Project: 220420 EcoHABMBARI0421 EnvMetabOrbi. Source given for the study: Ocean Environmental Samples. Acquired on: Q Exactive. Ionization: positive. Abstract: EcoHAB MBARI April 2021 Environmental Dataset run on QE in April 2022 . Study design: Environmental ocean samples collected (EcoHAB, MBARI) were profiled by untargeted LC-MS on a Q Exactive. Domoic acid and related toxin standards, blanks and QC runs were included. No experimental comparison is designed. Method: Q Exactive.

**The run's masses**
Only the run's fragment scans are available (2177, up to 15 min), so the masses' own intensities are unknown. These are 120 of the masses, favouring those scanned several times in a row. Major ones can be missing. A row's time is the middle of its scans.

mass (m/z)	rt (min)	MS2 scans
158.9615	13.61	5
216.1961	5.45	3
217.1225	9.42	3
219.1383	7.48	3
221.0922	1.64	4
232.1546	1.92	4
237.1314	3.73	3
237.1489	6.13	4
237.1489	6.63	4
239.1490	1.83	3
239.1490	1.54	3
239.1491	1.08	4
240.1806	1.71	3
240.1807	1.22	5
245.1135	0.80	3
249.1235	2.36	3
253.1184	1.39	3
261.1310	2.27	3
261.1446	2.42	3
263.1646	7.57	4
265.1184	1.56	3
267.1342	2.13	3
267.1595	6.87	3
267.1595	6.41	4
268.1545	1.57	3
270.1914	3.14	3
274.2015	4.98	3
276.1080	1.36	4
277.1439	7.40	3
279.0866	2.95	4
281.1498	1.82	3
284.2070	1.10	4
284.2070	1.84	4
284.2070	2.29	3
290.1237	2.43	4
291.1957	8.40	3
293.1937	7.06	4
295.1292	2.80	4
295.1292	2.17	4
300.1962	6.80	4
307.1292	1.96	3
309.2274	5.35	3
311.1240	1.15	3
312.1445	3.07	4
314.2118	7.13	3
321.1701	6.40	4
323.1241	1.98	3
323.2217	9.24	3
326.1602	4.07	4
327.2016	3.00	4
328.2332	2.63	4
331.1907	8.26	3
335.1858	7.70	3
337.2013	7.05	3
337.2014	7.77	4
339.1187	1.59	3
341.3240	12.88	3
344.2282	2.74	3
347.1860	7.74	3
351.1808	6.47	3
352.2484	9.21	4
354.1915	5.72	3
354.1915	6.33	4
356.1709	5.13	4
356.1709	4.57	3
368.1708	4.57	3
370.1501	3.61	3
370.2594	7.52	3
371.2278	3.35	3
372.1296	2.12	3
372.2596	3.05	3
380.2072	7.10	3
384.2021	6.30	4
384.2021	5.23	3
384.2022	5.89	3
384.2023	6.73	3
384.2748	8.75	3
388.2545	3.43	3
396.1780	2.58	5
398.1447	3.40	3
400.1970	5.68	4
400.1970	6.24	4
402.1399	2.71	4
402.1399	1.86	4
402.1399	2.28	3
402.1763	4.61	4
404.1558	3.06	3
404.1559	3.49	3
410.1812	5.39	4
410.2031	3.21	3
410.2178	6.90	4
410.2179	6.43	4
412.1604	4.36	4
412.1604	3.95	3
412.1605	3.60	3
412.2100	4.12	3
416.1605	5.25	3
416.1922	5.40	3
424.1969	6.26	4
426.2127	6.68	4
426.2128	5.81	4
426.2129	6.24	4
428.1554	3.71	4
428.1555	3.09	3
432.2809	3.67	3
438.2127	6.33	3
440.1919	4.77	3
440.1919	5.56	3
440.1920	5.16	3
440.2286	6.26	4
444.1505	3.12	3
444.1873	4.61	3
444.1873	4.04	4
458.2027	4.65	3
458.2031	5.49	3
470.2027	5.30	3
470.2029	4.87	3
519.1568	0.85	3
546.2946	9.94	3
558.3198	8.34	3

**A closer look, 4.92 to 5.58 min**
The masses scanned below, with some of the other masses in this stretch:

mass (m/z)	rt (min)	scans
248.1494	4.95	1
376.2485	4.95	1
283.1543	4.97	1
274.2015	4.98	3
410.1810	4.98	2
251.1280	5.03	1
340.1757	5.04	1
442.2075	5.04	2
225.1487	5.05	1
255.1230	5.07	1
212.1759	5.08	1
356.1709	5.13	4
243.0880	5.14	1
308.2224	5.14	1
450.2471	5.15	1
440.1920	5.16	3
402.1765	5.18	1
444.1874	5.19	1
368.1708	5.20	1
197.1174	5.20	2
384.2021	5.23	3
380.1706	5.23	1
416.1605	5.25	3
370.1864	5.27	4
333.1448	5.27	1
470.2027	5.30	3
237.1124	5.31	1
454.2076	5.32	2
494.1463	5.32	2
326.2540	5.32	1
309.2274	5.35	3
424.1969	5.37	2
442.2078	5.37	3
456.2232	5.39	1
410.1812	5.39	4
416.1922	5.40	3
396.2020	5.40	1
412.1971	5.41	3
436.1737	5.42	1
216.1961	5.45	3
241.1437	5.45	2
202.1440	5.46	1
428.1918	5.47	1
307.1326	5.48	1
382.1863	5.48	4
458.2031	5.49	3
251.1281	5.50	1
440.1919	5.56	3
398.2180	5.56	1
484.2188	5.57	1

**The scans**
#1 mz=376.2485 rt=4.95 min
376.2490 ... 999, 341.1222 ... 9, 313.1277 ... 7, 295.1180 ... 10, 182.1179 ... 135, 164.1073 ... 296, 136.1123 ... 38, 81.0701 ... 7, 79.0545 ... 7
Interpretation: Composition C22H34NO4+; not identified further.
Assigned peaks:
- m/z 136.1123 C9H14N+
- m/z 164.1073 C10H14NO+
- m/z 182.1179 C10H16NO2+
- m/z 376.2490 C22H34NO4+ (precursor)

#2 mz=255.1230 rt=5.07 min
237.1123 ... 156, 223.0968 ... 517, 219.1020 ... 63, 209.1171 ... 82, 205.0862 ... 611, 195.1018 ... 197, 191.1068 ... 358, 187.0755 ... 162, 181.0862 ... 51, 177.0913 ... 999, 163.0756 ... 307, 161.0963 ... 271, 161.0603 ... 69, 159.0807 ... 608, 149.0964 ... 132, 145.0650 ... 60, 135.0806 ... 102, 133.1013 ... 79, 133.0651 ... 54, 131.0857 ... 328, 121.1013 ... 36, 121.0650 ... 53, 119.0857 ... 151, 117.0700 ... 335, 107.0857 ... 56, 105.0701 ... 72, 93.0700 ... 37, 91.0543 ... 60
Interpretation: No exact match. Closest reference: a known compound, COC(=O)C1=CC(O)C23OOC1CC2(C)CCC3C(C)C ([M+H]+ 297.1697), shifted by -42.0470 (-C3H6). Formula C13H18O5, [M+H]+. Treat the relationship as a lead only.
Assigned peaks:
- m/z 91.0543 C7H7+
- m/z 93.0700 C7H9+
- m/z 105.0701 C8H9+
- m/z 107.0857 C8H11+
- m/z 117.0700 C9H9+
- m/z 119.0857 C9H11+
- m/z 121.0650 C8H9O+
- m/z 121.1013 C9H13+
- m/z 131.0857 C10H11+
- m/z 133.0651 C9H9O+
- m/z 133.1013 C10H13+
- m/z 135.0806 C9H11O+
- m/z 145.0650 C10H9O+
- m/z 149.0964 C10H13O+
- m/z 159.0807 C11H11O+
- m/z 163.0756 C10H11O2+
- m/z 177.0913 C11H13O2+
- m/z 181.0862 C10H13O3+
- m/z 187.0755 C12H11O2+
- m/z 205.0862 C12H13O3+
- m/z 223.0968 C12H15O4+
- m/z 237.1123 C13H17O4+

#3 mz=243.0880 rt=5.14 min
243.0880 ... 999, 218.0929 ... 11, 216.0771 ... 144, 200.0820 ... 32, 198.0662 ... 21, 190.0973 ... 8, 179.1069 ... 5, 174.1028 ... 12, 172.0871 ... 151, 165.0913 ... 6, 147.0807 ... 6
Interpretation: [M+H]+, C12H10N4O2, Cc1cc2nc3nc(O)nc(O)c3nc2cc1C, lumichrome [level 2].
Assigned peaks:
- m/z 172.0871 C10H10N3+
- m/z 198.0662 C11H8N3O+
- m/z 200.0820 C11H10N3O+
- m/z 216.0771 C11H10N3O2+
- m/z 243.0880 C12H11N4O2+ (precursor)

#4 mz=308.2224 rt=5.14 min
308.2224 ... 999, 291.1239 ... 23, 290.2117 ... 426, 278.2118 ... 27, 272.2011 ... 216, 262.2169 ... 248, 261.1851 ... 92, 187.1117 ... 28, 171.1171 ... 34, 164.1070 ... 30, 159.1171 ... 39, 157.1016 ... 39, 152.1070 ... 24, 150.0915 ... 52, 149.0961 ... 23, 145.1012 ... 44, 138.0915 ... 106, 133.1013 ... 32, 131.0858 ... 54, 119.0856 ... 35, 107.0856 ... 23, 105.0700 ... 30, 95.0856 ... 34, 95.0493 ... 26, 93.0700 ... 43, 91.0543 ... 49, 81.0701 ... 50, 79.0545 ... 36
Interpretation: Composition C18H30NO3+; not identified further.
Assigned peaks:
- m/z 79.0545 C6H7+
- m/z 81.0701 C6H9+
- m/z 91.0543 C7H7+
- m/z 93.0700 C7H9+
- m/z 95.0493 C6H7O+
- m/z 95.0856 C7H11+
- m/z 105.0700 C8H9+
- m/z 107.0856 C8H11+
- m/z 119.0856 C9H11+
- m/z 131.0858 C10H11+
- m/z 133.1013 C10H13+
- m/z 138.0915 C8H12NO+
- m/z 145.1012 C11H13+
- m/z 149.0961 C10H13O+
- m/z 150.0915 C9H12NO+
- m/z 152.1070 C9H14NO+
- m/z 157.1016 C12H13+
- m/z 159.1171 C12H15+
- m/z 164.1070 C10H14NO+
- m/z 261.1851 C17H25O2+
- m/z 262.2169 C17H28NO+
- m/z 272.2011 C18H26NO+
- m/z 278.2118 C17H28NO2+
- m/z 290.2117 C18H28NO2+
- m/z 308.2224 C18H30NO3+ (precursor)

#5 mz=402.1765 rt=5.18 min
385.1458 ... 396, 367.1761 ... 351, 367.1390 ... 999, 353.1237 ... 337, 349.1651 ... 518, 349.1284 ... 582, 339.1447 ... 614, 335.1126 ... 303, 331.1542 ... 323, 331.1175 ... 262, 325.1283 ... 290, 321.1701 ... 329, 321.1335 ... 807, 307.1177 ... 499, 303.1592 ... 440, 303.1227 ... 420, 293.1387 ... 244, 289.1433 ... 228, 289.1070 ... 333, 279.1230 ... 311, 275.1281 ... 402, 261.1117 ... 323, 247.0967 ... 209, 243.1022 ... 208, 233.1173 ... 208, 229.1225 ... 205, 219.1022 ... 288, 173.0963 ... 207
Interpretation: C18H28NO9+; most likely C18H24O9 as [M+NH4]+. No structure assigned.
Assigned peaks:
- m/z 173.0963 C12H13O+
- m/z 219.1022 C13H15O3+
- m/z 229.1225 C15H17O2+
- m/z 233.1173 C14H17O3+
- m/z 243.1022 C15H15O3+
- m/z 261.1117 C15H17O4+
- m/z 275.1281 C16H19O4+
- m/z 279.1230 C15H19O5+
- m/z 289.1070 C16H17O5+
- m/z 289.1433 C17H21O4+
- m/z 293.1387 C16H21O5+
- m/z 303.1227 C17H19O5+
- m/z 307.1177 C16H19O6+
- m/z 321.1335 C17H21O6+
- m/z 325.1283 C16H21O7+
- m/z 331.1175 C18H19O6+
- m/z 335.1126 C17H19O7+
- m/z 339.1447 C17H23O7+
- m/z 349.1284 C18H21O7+
- m/z 353.1237 C17H21O8+
- m/z 367.1390 C18H23O8+

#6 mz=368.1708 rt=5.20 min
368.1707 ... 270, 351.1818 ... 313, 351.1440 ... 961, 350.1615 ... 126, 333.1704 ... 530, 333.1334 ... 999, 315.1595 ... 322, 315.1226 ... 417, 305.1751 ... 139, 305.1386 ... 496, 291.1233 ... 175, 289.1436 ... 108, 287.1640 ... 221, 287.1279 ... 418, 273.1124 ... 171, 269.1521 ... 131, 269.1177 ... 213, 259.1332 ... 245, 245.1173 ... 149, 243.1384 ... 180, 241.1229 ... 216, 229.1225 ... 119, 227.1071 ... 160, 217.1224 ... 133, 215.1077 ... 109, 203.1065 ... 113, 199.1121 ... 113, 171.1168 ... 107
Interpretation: C18H26NO7+; most likely C18H22O7 as [M+NH4]+. No structure assigned.
Assigned peaks:
- m/z 171.1168 C13H15+
- m/z 199.1121 C14H15O+
- m/z 203.1065 C13H15O2+
- m/z 215.1077 C14H15O2+
- m/z 217.1224 C14H17O2+
- m/z 227.1071 C15H15O2+
- m/z 229.1225 C15H17O2+
- m/z 241.1229 C16H17O2+
- m/z 243.1384 C16H19O2+
- m/z 245.1173 C15H17O3+
- m/z 259.1332 C16H19O3+
- m/z 269.1177 C17H17O3+
- m/z 273.1124 C16H17O4+
- m/z 287.1279 C17H19O4+
- m/z 289.1436 C17H21O4+
- m/z 291.1233 C16H19O5+
- m/z 305.1386 C17H21O5+
- m/z 315.1226 C18H19O5+
- m/z 333.1334 C18H21O6+
- m/z 351.1440 C18H23O7+
- m/z 368.1707 C18H26NO7+ (precursor)

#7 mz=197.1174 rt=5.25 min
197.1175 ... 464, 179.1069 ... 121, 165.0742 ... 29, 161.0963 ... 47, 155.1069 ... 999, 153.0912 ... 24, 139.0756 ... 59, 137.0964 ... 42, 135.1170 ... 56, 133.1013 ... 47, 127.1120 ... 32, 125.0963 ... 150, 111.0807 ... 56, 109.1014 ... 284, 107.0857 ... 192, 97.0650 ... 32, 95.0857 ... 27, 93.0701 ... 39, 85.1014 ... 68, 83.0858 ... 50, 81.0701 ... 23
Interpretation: Composition C11H17O3+; not identified further.
Assigned peaks:
- m/z 83.0858 C6H11+
- m/z 85.1014 C6H13+
- m/z 107.0857 C8H11+
- m/z 109.1014 C8H13+
- m/z 111.0807 C7H11O+
- m/z 125.0963 C8H13O+
- m/z 133.1013 C10H13+
- m/z 135.1170 C10H15+
- m/z 137.0964 C9H13O+
- m/z 139.0756 C8H11O2+
- m/z 155.1069 C9H15O2+
- m/z 161.0963 C11H13O+
- m/z 179.1069 C11H15O2+
- m/z 197.1175 C11H17O3+ (precursor)

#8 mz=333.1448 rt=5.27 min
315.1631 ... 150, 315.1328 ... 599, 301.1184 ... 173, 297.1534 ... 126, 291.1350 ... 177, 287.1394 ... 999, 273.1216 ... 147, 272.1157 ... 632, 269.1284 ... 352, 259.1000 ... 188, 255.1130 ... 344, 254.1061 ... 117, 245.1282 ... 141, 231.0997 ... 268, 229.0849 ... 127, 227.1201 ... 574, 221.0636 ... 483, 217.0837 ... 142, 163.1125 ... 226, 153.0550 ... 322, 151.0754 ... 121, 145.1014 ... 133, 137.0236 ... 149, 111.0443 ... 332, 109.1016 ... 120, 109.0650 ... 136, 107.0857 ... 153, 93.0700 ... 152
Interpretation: Neutral losses: CH4O to 301.1184, C2H2O to 291.1350, CH2O2 to 287.1394, CH2O2 + H2O to 269.1284. Small ions: 153.0550 C8H9O3+, 145.1014 C11H13+, 111.0443 C6H7O2+, 109.1016 C8H13+, 109.0650 C7H9O+, 107.0857 C8H11+, 93.0700 C7H9+. No formula scored well. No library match.

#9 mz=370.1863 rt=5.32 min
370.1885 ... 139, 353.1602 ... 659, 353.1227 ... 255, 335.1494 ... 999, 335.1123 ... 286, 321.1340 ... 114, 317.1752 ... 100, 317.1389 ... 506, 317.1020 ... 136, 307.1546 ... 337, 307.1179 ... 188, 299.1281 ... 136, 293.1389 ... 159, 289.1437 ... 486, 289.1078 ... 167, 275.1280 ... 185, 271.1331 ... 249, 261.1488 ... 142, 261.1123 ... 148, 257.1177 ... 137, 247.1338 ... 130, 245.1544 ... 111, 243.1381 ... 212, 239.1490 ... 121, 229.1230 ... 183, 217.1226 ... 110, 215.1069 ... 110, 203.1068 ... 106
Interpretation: C18H28NO7+; most likely C18H24O7 as [M+NH4]+. No structure assigned.
Assigned peaks:
- m/z 203.1068 C13H15O2+
- m/z 217.1226 C14H17O2+
- m/z 229.1230 C15H17O2+
- m/z 239.1490 C10H23O6+
- m/z 243.1381 C16H19O2+
- m/z 245.1544 C16H21O2+
- m/z 247.1338 C15H19O3+
- m/z 257.1177 C16H17O3+
- m/z 261.1123 C15H17O4+
- m/z 261.1488 C16H21O3+
- m/z 271.1331 C17H19O3+
- m/z 275.1280 C16H19O4+
- m/z 289.1078 C16H17O5+
- m/z 289.1437 C17H21O4+
- m/z 293.1389 C16H21O5+
- m/z 299.1281 C18H19O4+
- m/z 307.1179 C16H19O6+
- m/z 307.1546 C17H23O5+
- m/z 317.1389 C18H21O5+
- m/z 321.1340 C17H21O6+
- m/z 335.1494 C18H23O6+
- m/z 353.1602 C18H25O7+
- m/z 370.1885 C18H28NO7+ (precursor)

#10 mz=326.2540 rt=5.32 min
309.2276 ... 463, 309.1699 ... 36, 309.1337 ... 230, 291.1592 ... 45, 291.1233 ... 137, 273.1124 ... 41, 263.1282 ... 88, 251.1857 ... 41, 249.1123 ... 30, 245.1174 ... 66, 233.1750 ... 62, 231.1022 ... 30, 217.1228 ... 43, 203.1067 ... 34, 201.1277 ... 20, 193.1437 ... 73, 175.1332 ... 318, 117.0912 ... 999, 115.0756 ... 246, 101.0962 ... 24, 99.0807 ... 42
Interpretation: C15H36NO6+; most likely C15H32O6 as [M+NH4]+. No structure assigned. Likely class: Organooxygen compounds.
Assigned peaks:
- m/z 99.0807 C6H11O+
- m/z 115.0756 C6H11O2+
- m/z 117.0912 C6H13O2+
- m/z 175.1332 C9H19O3+
- m/z 193.1437 C9H21O4+
- m/z 233.1750 C12H25O4+
- m/z 251.1857 C12H27O5+
- m/z 309.2276 C15H33O6+

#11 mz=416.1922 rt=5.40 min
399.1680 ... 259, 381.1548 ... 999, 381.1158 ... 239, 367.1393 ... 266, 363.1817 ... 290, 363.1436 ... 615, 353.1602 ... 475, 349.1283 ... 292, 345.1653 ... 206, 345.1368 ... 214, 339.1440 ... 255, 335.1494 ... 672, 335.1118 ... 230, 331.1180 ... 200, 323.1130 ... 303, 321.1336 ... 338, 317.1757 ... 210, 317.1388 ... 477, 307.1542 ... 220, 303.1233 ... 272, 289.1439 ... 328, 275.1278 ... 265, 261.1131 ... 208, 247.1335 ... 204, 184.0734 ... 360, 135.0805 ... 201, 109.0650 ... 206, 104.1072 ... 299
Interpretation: Level 4: C19H30NO9+.
Assigned peaks:
- m/z 109.0650 C7H9O+
- m/z 135.0805 C9H11O+
- m/z 247.1335 C15H19O3+
- m/z 275.1278 C16H19O4+
- m/z 289.1439 C17H21O4+
- m/z 303.1233 C17H19O5+
- m/z 307.1542 C17H23O5+
- m/z 317.1388 C18H21O5+
- m/z 321.1336 C17H21O6+
- m/z 323.1130 C16H19O7+
- m/z 331.1180 C18H19O6+
- m/z 335.1494 C18H23O6+
- m/z 339.1440 C17H23O7+
- m/z 349.1283 C18H21O7+
- m/z 353.1602 C18H25O7+
- m/z 363.1436 C19H23O7+
- m/z 367.1393 C18H23O8+
- m/z 381.1548 C19H25O8+

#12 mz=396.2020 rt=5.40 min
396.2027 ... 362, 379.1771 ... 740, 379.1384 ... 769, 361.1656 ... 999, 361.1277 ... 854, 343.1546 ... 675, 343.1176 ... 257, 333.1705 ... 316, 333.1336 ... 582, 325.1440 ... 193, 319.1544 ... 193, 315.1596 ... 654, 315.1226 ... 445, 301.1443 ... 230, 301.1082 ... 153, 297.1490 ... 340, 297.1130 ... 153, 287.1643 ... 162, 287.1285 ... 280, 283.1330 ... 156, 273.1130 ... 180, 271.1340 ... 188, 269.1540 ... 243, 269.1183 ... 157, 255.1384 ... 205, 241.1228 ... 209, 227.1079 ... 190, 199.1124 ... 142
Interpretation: C20H30NO7+; most likely C20H26O7 as [M+NH4]+. No structure assigned.
Assigned peaks:
- m/z 199.1124 C14H15O+
- m/z 255.1384 C17H19O2+
- m/z 269.1183 C17H17O3+
- m/z 269.1540 C18H21O2+
- m/z 271.1340 C17H19O3+
- m/z 283.1330 C18H19O3+
- m/z 287.1285 C17H19O4+
- m/z 287.1643 C18H23O3+
- m/z 297.1130 C18H17O4+
- m/z 297.1490 C19H21O3+
- m/z 301.1082 C17H17O5+
- m/z 301.1443 C18H21O4+
- m/z 315.1226 C18H19O5+
- m/z 315.1596 C19H23O4+
- m/z 319.1544 C18H23O5+
- m/z 325.1440 C20H21O4+
- m/z 333.1336 C18H21O6+
- m/z 333.1705 C19H25O5+
- m/z 343.1546 C20H23O5+
- m/z 361.1656 C20H25O6+
- m/z 396.2027 C20H30NO7+ (precursor)

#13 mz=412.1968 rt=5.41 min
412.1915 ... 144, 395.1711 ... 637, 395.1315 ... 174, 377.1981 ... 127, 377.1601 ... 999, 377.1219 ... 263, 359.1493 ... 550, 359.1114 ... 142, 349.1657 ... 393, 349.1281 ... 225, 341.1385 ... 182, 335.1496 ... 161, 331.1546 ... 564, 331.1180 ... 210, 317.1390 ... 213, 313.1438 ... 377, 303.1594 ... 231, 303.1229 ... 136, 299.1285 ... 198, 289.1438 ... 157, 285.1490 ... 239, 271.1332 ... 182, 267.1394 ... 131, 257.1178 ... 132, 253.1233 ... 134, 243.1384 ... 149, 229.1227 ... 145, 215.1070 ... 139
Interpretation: C20H30NO8+; most likely C20H26O8 as [M+NH4]+. No structure assigned.
Assigned peaks:
- m/z 215.1070 C14H15O2+
- m/z 229.1227 C15H17O2+
- m/z 243.1384 C16H19O2+
- m/z 253.1233 C17H17O2+
- m/z 271.1332 C17H19O3+
- m/z 285.1490 C18H21O3+
- m/z 289.1438 C17H21O4+
- m/z 299.1285 C18H19O4+
- m/z 303.1229 C17H19O5+
- m/z 303.1594 C18H23O4+
- m/z 313.1438 C19H21O4+
- m/z 317.1390 C18H21O5+
- m/z 331.1180 C18H19O6+
- m/z 331.1546 C19H23O5+
- m/z 335.1496 C18H23O6+
- m/z 341.1385 C20H21O5+
- m/z 349.1281 C18H21O7+
- m/z 349.1657 C19H25O6+
- m/z 359.1493 C20H23O6+
- m/z 377.1601 C20H25O7+
- m/z 395.1711 C20H27O8+

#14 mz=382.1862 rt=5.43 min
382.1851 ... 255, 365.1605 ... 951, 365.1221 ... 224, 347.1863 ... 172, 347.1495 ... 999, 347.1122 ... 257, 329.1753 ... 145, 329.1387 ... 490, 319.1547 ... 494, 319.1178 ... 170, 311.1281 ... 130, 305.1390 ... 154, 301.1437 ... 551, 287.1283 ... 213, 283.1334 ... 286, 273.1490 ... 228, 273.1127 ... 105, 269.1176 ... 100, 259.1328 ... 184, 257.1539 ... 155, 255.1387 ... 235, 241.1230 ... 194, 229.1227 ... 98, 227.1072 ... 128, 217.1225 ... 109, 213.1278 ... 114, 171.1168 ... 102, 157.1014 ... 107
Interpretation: C19H28NO7+; most likely C19H24O7 as [M+NH4]+. No structure assigned.
Assigned peaks:
- m/z 157.1014 C12H13+
- m/z 171.1168 C13H15+
- m/z 213.1278 C15H17O+
- m/z 217.1225 C14H17O2+
- m/z 229.1227 C15H17O2+
- m/z 241.1230 C16H17O2+
- m/z 255.1387 C17H19O2+
- m/z 257.1539 C17H21O2+
- m/z 259.1328 C16H19O3+
- m/z 269.1176 C17H17O3+
- m/z 273.1127 C16H17O4+
- m/z 273.1490 C17H21O3+
- m/z 283.1334 C18H19O3+
- m/z 287.1283 C17H19O4+
- m/z 301.1437 C18H21O4+
- m/z 305.1390 C17H21O5+
- m/z 311.1281 C19H19O4+
- m/z 319.1178 C17H19O6+
- m/z 319.1547 C18H23O5+
- m/z 329.1387 C19H21O5+
- m/z 347.1495 C19H23O6+
- m/z 365.1605 C19H25O7+
- m/z 382.1851 C19H28NO7+ (precursor)

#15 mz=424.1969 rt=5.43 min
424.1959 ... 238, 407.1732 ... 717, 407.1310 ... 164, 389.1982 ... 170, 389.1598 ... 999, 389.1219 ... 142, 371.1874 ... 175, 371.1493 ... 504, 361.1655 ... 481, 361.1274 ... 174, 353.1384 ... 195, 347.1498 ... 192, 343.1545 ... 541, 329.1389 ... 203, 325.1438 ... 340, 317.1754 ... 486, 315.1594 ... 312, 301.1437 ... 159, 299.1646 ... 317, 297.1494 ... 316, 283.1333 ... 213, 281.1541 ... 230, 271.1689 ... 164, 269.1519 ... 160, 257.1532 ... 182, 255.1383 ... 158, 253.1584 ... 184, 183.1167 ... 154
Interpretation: C21H30NO8+; most likely C21H26O8 as [M+NH4]+. No structure assigned.
Assigned peaks:
- m/z 183.1167 C14H15+
- m/z 253.1584 C18H21O+
- m/z 255.1383 C17H19O2+
- m/z 257.1532 C17H21O2+
- m/z 271.1689 C18H23O2+
- m/z 281.1541 C19H21O2+
- m/z 283.1333 C18H19O3+
- m/z 297.1494 C19H21O3+
- m/z 299.1646 C19H23O3+
- m/z 301.1437 C18H21O4+
- m/z 315.1594 C19H23O4+
- m/z 317.1754 C19H25O4+
- m/z 325.1438 C20H21O4+
- m/z 329.1389 C19H21O5+
- m/z 343.1545 C20H23O5+
- m/z 347.1498 C19H23O6+
- m/z 353.1384 C21H21O5+
- m/z 361.1655 C20H25O6+
- m/z 371.1493 C21H23O6+
- m/z 389.1598 C21H25O7+
- m/z 424.1959 C21H30NO8+ (precursor)

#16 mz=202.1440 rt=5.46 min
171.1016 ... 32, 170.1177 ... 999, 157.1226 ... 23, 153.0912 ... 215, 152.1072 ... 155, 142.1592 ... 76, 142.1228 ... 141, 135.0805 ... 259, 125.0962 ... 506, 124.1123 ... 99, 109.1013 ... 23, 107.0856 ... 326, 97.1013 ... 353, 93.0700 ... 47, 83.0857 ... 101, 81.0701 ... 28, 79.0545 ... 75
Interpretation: Composition C10H20NO3+; not identified further.
Assigned peaks:
- m/z 79.0545 C6H7+
- m/z 83.0857 C6H11+
- m/z 93.0700 C7H9+
- m/z 97.1013 C7H13+
- m/z 107.0856 C8H11+
- m/z 124.1123 C8H14N+
- m/z 125.0962 C8H13O+
- m/z 135.0805 C9H11O+
- m/z 142.1228 C8H16NO+
- m/z 152.1072 C9H14NO+
- m/z 153.0912 C9H13O2+
- m/z 170.1177 C9H16NO2+

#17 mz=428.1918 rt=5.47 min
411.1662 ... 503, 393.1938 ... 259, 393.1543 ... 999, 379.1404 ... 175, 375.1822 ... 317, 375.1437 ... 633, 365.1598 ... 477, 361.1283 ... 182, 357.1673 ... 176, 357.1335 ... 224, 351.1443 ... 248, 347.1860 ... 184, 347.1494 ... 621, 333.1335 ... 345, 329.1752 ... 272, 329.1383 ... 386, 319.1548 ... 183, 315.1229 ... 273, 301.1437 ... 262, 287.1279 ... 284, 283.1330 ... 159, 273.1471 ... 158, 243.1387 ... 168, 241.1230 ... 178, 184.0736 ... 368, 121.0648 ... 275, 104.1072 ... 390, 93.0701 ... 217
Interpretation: Level 4: C20H30NO9+.
Assigned peaks:
- m/z 93.0701 C7H9+
- m/z 121.0648 C8H9O+
- m/z 243.1387 C16H19O2+
- m/z 283.1330 C18H19O3+
- m/z 287.1279 C17H19O4+
- m/z 301.1437 C18H21O4+
- m/z 315.1229 C18H19O5+
- m/z 319.1548 C18H23O5+
- m/z 329.1383 C19H21O5+
- m/z 333.1335 C18H21O6+
- m/z 347.1494 C19H23O6+
- m/z 351.1443 C18H23O7+
- m/z 357.1335 C20H21O6+
- m/z 361.1283 C19H21O7+
- m/z 365.1598 C19H25O7+
- m/z 375.1437 C20H23O7+
- m/z 379.1404 C19H23O8+
- m/z 393.1543 C20H25O8+
- m/z 411.1662 C20H27O9+

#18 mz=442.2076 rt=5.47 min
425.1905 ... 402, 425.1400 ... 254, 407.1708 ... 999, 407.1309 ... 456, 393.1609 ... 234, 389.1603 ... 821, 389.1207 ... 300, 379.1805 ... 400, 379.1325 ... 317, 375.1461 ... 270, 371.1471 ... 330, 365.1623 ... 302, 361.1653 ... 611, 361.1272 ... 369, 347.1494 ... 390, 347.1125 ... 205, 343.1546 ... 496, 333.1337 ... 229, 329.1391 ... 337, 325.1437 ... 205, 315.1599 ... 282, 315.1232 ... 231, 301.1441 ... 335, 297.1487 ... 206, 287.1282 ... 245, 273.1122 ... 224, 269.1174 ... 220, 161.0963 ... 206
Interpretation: C21H32NO9+; most likely C21H28O9 as [M+NH4]+. No structure assigned.
Assigned peaks:
- m/z 161.0963 C11H13O+
- m/z 297.1487 C19H21O3+
- m/z 301.1441 C18H21O4+
- m/z 315.1232 C18H19O5+
- m/z 315.1599 C19H23O4+
- m/z 325.1437 C20H21O4+
- m/z 329.1391 C19H21O5+
- m/z 333.1337 C18H21O6+
- m/z 343.1546 C20H23O5+
- m/z 347.1125 C18H19O7+
- m/z 347.1494 C19H23O6+
- m/z 361.1653 C20H25O6+
- m/z 389.1603 C21H25O7+
- m/z 407.1708 C21H27O8+

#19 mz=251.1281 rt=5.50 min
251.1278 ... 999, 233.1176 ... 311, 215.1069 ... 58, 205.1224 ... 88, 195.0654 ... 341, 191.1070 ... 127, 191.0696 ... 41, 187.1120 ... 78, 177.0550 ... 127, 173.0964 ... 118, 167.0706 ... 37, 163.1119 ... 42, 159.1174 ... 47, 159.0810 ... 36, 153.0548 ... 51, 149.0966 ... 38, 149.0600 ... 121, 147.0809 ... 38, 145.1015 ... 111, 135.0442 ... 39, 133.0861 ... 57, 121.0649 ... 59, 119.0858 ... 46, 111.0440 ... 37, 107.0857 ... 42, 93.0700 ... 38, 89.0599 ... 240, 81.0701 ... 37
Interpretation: C14H19O4+; most likely C14H18O4 as [M+H]+. No structure assigned.
Assigned peaks:
- m/z 81.0701 C6H9+
- m/z 93.0700 C7H9+
- m/z 107.0857 C8H11+
- m/z 111.0440 C6H7O2+
- m/z 119.0858 C9H11+
- m/z 121.0649 C8H9O+
- m/z 135.0442 C8H7O2+
- m/z 145.1015 C11H13+
- m/z 147.0809 C10H11O+
- m/z 149.0600 C9H9O2+
- m/z 149.0966 C10H13O+
- m/z 153.0548 C8H9O3+
- m/z 159.0810 C11H11O+
- m/z 159.1174 C12H15+
- m/z 163.1119 C11H15O+
- m/z 167.0706 C9H11O3+
- m/z 173.0964 C12H13O+
- m/z 177.0550 C10H9O3+
- m/z 187.1120 C13H15O+
- m/z 191.0696 C11H11O3+
- m/z 191.1070 C12H15O2+
- m/z 195.0654 C10H11O4+
- m/z 205.1224 C13H17O2+
- m/z 215.1069 C14H15O2+
- m/z 233.1176 C14H17O3+
- m/z 251.1278 C14H19O4+ (precursor)

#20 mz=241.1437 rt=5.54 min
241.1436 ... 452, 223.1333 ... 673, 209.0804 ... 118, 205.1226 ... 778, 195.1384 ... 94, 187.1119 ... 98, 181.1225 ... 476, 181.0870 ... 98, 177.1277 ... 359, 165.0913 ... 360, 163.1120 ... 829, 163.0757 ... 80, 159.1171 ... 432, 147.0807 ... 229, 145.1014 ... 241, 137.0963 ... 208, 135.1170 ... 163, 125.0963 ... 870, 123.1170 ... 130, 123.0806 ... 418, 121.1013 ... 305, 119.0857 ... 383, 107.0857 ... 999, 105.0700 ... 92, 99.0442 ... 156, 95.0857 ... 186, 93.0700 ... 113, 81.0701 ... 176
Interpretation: C13H21O4+; most likely C13H20O4 as [M+H]+. No structure assigned.
Assigned peaks:
- m/z 81.0701 C6H9+
- m/z 93.0700 C7H9+
- m/z 95.0857 C7H11+
- m/z 99.0442 C5H7O2+
- m/z 105.0700 C8H9+
- m/z 107.0857 C8H11+
- m/z 119.0857 C9H11+
- m/z 121.1013 C9H13+
- m/z 123.0806 C8H11O+
- m/z 123.1170 C9H15+
- m/z 125.0963 C8H13O+
- m/z 135.1170 C10H15+
- m/z 137.0963 C9H13O+
- m/z 145.1014 C11H13+
- m/z 147.0807 C10H11O+
- m/z 159.1171 C12H15+
- m/z 163.0757 C10H11O2+
- m/z 163.1120 C11H15O+
- m/z 165.0913 C10H13O2+
- m/z 177.1277 C12H17O+
- m/z 181.0870 C10H13O3+
- m/z 181.1225 C11H17O2+
- m/z 187.1119 C13H15O+
- m/z 195.1384 C12H19O2+
- m/z 205.1226 C13H17O2+
- m/z 223.1333 C13H19O3+
- m/z 241.1436 C13H21O4+ (precursor)

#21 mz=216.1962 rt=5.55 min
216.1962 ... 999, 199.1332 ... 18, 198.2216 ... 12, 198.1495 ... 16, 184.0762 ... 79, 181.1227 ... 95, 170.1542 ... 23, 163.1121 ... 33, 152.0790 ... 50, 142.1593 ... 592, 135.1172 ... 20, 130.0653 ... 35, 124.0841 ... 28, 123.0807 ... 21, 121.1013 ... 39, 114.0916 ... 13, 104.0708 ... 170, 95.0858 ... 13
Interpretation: C12H26NO2+; most likely C12H25NO2 as [M+H]+. No structure assigned. Likely class: Carboxylic acids and derivatives.
Assigned peaks:
- m/z 104.0708 C4H10NO2+
- m/z 121.1013 C9H13+
- m/z 142.1593 C9H20N+
- m/z 216.1962 C12H26NO2+ (precursor)

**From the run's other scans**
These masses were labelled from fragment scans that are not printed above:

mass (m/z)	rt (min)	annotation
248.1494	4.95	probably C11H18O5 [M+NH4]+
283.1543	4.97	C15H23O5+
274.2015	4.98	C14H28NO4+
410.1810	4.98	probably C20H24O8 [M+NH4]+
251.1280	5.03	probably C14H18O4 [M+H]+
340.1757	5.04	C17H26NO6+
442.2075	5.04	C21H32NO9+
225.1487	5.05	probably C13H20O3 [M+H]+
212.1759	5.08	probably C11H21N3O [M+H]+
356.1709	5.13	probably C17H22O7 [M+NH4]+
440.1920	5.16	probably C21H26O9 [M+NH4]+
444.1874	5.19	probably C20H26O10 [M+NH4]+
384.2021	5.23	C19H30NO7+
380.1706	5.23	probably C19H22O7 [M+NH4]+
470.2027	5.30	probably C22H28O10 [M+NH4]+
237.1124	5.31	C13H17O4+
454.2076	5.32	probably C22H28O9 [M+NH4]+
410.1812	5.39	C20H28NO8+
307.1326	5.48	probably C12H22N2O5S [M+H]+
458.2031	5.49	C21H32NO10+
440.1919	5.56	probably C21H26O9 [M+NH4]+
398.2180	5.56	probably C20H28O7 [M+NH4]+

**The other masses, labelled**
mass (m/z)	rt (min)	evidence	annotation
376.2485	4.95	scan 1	C22H34NO4+
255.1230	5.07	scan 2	probably C13H18O5 [M+H]+
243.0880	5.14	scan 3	putatively lumichrome, C12H10N4O2 [M+H]+
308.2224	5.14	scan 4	C18H30NO3+
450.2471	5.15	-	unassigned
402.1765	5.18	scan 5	probably C18H24O9 [M+NH4]+
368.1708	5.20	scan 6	probably C18H22O7 [M+NH4]+
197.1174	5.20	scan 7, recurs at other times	C11H17O3+ (perhaps background, or a peak's tail)
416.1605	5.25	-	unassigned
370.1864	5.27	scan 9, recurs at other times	probably C18H24O7 [M+NH4]+ (perhaps background, or a peak's tail)
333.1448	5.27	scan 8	unassigned
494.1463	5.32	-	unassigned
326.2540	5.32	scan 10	probably C15H32O6 [M+NH4]+
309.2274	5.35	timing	probably [M+H]+ of the molecule that gives 326.2540 (C15H32O6)
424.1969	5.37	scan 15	probably C21H26O8 [M+NH4]+
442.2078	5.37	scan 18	probably C21H28O9 [M+NH4]+
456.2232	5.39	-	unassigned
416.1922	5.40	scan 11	C19H30NO9+
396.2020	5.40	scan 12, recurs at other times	probably C20H26O7 [M+NH4]+ (perhaps background, or a peak's tail)
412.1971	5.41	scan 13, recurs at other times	probably C20H26O8 [M+NH4]+ (perhaps background, or a peak's tail)
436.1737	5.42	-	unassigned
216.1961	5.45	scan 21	probably C12H25NO2 [M+H]+
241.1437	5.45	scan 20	probably C13H20O4 [M+H]+
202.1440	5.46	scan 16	C10H20NO3+
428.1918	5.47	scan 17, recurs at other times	C20H30NO9+ (perhaps background, or a peak's tail)
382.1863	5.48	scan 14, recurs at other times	probably C19H24O7 [M+NH4]+ (perhaps background, or a peak's tail)
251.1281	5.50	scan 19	probably C14H18O4 [M+H]+
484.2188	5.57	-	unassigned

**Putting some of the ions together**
- At 5.32 min, 2 masses probably come from one molecule, C15H32O6: 326.2540 [M+NH4]+ and 309.2274 [M+H]+.